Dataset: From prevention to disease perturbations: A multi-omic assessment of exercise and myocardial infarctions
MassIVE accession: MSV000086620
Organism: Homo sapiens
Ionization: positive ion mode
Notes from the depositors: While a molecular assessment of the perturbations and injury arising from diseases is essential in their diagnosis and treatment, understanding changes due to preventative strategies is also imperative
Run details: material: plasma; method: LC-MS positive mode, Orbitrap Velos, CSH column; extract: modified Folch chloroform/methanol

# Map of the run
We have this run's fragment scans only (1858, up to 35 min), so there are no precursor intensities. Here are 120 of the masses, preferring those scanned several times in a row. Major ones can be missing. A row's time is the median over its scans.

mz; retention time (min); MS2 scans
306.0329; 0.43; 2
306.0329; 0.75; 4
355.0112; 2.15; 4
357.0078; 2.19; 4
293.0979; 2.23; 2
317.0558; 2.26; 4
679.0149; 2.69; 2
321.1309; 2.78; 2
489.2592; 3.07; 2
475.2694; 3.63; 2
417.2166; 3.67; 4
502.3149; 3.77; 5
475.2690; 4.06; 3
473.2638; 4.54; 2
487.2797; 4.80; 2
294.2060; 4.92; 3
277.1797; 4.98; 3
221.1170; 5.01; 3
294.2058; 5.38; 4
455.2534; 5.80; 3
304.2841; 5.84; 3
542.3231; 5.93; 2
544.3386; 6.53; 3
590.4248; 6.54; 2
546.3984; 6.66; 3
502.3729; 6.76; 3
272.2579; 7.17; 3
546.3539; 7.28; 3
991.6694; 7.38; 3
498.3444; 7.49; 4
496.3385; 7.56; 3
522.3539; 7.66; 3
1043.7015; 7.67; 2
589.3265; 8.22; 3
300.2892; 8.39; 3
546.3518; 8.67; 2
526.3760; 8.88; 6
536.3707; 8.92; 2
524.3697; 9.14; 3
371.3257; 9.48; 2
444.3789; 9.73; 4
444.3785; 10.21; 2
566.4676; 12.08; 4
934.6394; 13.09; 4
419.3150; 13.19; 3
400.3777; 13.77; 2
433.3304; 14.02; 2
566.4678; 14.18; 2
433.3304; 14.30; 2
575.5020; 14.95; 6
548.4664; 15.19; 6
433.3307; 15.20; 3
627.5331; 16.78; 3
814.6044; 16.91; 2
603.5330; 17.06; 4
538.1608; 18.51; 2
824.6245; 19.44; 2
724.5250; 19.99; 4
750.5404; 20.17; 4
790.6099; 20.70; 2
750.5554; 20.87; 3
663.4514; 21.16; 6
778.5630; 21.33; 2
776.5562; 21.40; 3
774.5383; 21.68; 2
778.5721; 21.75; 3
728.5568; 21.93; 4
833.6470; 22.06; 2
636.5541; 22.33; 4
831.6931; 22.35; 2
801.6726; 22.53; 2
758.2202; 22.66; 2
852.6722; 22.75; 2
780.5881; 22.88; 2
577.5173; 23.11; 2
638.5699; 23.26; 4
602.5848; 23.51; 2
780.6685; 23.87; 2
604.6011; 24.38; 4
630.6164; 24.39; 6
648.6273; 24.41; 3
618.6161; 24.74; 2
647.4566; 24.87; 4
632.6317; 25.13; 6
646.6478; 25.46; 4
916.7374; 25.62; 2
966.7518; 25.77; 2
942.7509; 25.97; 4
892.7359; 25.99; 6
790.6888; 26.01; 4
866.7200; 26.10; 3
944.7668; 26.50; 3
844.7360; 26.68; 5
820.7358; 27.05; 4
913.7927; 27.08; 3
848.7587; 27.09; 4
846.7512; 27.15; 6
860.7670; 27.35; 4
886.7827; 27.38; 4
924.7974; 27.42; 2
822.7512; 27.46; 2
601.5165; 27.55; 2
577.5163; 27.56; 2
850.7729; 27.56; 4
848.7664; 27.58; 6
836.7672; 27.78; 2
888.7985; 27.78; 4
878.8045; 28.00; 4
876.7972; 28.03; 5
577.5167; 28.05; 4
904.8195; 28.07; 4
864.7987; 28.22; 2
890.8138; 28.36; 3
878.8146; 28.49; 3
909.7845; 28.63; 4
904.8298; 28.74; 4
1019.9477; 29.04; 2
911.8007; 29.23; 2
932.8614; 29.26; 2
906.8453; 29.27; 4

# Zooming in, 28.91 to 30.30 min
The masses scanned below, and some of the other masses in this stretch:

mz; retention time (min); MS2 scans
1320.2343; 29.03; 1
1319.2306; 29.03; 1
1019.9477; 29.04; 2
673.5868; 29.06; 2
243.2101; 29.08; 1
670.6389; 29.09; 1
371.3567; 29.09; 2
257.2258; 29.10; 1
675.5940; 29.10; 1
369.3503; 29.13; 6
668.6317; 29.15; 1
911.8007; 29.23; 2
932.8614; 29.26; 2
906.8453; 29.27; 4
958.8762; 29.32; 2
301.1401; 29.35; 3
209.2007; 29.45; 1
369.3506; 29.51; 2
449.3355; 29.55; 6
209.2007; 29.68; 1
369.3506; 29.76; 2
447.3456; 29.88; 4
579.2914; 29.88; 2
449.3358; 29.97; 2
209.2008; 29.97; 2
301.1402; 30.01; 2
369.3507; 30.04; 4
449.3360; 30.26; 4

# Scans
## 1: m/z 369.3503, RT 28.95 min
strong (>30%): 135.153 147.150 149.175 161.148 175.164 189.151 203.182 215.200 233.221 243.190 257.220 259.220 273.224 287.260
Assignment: Ion formula probably C27H45+. This scan alone may not settle the call. Some main peaks are unassigned, so the spectrum may be mixed.

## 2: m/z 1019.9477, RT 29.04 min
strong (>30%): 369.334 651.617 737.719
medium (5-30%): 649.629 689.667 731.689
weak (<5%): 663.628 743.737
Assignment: Ion formula probably C72H123O2+. This scan alone may not settle the call. Some main peaks are unassigned, so the spectrum may be mixed.

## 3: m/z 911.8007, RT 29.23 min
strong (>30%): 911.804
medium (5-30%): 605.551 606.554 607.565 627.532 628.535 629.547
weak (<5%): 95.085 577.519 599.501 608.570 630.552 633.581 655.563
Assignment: C57H108NaO6+; most likely C57H108O6 as [M+Na]+. No structure assigned.
Peak assignments: 911.804 C57H108NaO6+ precursor; 655.563 C41H76NaO4+; 627.532 C39H72NaO4+; 605.551 C39H73O4+; 599.501 C37H68NaO4+; 95.085 C7H11+

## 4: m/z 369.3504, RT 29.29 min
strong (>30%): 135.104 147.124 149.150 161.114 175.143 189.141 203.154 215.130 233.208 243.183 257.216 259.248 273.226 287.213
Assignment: Ion formula probably C27H45+. This scan alone may not settle the call. Some main peaks are unassigned, so the spectrum may be mixed.

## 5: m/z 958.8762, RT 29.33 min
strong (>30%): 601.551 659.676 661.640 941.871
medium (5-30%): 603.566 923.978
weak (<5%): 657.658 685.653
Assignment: The ion is C61H116NO6+. This scan alone may not settle the call.

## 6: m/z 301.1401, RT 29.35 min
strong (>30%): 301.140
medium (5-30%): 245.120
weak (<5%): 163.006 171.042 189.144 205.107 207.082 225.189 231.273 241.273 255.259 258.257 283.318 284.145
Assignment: Ion formula probably C16H22NaO4+. This scan alone may not settle the call.

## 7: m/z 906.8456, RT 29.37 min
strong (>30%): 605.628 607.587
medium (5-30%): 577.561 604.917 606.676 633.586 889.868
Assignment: Comes out with scan 3, and together they fit one molecule, C57H108O6, as [M+Na]+ there and [M+NH4]+ here. That would make the ion C57H112NO6+.

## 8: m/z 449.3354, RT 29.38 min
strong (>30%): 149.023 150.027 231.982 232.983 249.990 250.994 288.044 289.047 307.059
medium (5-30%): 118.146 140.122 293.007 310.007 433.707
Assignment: Ion formula probably C26H45N2O4+. This scan alone may not settle the call.

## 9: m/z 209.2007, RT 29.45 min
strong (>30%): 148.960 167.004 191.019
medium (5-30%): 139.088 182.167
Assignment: The ion is C13H25N2+. This scan alone may not settle the call. Some main peaks are unassigned, so the spectrum may be mixed.

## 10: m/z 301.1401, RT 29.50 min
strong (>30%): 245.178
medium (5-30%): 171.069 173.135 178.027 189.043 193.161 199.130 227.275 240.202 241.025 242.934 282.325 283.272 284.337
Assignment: Ion formula probably C16H22NaO4+. This scan alone may not settle the call.

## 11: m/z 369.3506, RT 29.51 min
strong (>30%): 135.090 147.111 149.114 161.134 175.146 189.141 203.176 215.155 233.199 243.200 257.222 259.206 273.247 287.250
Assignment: Ion formula probably C27H45+. This scan alone may not settle the call. Some main peaks are unassigned, so the spectrum may be mixed.

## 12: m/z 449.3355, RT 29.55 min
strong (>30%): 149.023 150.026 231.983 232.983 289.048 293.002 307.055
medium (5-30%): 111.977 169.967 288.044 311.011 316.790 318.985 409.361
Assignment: Ion formula probably C26H45N2O4+. This scan alone may not settle the call.

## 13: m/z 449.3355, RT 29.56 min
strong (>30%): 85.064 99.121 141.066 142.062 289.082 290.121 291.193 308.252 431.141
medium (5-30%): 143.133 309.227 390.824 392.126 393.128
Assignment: Ion formula probably C26H45N2O4+.

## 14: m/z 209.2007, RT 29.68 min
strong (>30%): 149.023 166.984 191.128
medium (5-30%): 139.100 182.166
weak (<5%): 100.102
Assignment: The ion is C13H25N2+. This scan alone may not settle the call. Some main peaks are unassigned, so the spectrum may be mixed.

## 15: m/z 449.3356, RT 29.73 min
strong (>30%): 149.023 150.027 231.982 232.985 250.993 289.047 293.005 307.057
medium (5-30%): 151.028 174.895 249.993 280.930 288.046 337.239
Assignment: Ion formula probably C26H45N2O4+. This scan alone may not settle the call.

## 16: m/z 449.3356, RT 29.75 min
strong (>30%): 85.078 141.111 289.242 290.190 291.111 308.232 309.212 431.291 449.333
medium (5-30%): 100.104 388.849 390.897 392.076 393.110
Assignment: Ion formula probably C26H45N2O4+. This scan alone may not settle the call. Some main peaks are unassigned, so the spectrum may be mixed.

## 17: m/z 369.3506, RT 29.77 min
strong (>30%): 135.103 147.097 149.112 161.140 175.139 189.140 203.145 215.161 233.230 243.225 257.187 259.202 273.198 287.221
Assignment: Ion formula probably C27H45+. This scan alone may not settle the call. Some main peaks are unassigned, so the spectrum may be mixed.

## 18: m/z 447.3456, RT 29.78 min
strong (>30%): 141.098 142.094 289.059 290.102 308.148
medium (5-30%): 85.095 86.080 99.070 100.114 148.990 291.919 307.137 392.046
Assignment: Ion formula probably C28H47O4+. This scan alone may not settle the call. Some main peaks are unassigned, so the spectrum may be mixed.

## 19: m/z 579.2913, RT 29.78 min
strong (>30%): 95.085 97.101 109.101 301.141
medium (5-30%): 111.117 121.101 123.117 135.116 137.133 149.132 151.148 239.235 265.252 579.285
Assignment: Ion formula probably C32H44NaO8+.
Peak assignments: 579.285 C32H44NaO8+ precursor; 301.141 C16H22NaO4+; 265.252 C18H33O+; 239.235 C16H31O+; 151.148 C11H19+; 149.132 C11H17+; 137.133 C10H17+; 135.116 C10H15+; 123.117 C9H15+; 121.101 C9H13+; 111.117 C8H15+; 109.101 C8H13+; 97.101 C7H13+; 95.085 C7H11+

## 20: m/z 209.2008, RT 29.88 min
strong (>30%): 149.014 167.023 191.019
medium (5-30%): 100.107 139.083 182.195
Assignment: The ion is C13H25N2+. This scan alone may not settle the call. Some main peaks are unassigned, so the spectrum may be mixed.

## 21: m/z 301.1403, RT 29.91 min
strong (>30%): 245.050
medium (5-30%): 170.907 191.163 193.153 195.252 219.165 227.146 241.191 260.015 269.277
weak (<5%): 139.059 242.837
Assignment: Ion formula probably C16H22NaO4+. This scan alone may not settle the call.

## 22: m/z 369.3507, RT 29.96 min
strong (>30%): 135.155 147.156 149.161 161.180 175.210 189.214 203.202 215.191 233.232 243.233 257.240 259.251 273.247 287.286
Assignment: The ion is C27H45+. This scan alone may not settle the call. Some main peaks are unassigned, so the spectrum may be mixed.

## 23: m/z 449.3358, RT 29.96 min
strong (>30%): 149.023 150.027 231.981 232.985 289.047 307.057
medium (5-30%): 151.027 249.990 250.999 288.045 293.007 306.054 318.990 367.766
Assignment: Ion formula probably C26H45N2O4+. This scan alone may not settle the call.

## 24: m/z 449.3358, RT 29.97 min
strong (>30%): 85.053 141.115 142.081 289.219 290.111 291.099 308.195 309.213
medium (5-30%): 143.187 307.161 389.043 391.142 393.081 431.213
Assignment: Ion formula probably C26H45N2O4+. This scan alone may not settle the call. Some main peaks are unassigned, so the spectrum may be mixed.

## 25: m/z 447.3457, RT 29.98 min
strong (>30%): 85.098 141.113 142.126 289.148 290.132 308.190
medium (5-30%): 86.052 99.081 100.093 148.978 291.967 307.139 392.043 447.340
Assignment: Ion formula probably C28H47O4+. Some main peaks are unassigned, so the spectrum may be mixed.

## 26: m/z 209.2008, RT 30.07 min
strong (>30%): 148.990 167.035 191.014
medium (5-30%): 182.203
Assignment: The ion is C13H25N2+. This scan alone may not settle the call. Some main peaks are unassigned, so the spectrum may be mixed.

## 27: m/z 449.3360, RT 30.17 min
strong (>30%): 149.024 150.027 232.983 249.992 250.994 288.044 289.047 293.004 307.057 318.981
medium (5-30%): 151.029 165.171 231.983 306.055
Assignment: Ion formula probably C26H45N2O4+. This scan alone may not settle the call.

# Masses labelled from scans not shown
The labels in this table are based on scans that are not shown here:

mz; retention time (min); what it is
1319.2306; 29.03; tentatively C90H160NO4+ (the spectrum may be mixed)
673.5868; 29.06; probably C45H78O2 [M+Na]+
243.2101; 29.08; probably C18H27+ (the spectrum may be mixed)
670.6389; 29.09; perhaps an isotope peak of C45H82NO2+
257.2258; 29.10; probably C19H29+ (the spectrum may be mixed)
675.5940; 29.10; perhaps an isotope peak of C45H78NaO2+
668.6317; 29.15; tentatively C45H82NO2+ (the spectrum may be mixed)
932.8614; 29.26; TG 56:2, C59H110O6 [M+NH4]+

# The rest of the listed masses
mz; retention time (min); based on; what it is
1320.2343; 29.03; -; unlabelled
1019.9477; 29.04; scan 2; tentatively C72H123O2+ (the spectrum may be mixed)
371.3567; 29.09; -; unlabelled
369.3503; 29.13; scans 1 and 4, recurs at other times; tentatively C27H45+ (the spectrum may be mixed) (perhaps background, or a peak's tail)
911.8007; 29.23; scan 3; probably C57H108O6 [M+Na]+
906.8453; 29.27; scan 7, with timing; probably [M+NH4]+ of the molecule that gives 911.8007 (C57H108O6)
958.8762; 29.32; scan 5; probably C61H116NO6+
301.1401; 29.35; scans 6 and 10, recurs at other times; tentatively C16H22NaO4+ (perhaps background, or a peak's tail)
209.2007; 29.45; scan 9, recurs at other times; probably C13H25N2+ (the spectrum may be mixed) (perhaps background, or a peak's tail)
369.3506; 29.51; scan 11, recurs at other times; tentatively C27H45+ (the spectrum may be mixed) (perhaps background, or a peak's tail)
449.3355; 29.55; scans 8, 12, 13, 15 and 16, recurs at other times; tentatively C26H45N2O4+ (perhaps background, or a peak's tail)
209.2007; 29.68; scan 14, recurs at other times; probably C13H25N2+ (the spectrum may be mixed) (perhaps background, or a peak's tail)
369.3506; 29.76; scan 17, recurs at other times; tentatively C27H45+ (the spectrum may be mixed) (perhaps background, or a peak's tail)
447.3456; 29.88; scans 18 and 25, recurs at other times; tentatively C28H47O4+ (the spectrum may be mixed) (perhaps background, or a peak's tail)
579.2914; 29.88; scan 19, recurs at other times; tentatively C32H44NaO8+ (perhaps background, or a peak's tail)
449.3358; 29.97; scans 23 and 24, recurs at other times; tentatively C26H45N2O4+ (perhaps background, or a peak's tail)
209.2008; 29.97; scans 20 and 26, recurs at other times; probably C13H25N2+ (the spectrum may be mixed) (perhaps background, or a peak's tail)
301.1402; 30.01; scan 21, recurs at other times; tentatively C16H22NaO4+ (perhaps background, or a peak's tail)
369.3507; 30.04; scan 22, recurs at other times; probably C27H45+ (the spectrum may be mixed) (perhaps background, or a peak's tail)
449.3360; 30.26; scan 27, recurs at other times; tentatively C26H45N2O4+ (perhaps background, or a peak's tail)

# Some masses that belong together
- At 29.23 min, 2 masses probably come from one molecule, C57H108O6: 911.8007 [M+Na]+ and 906.8453 [M+NH4]+.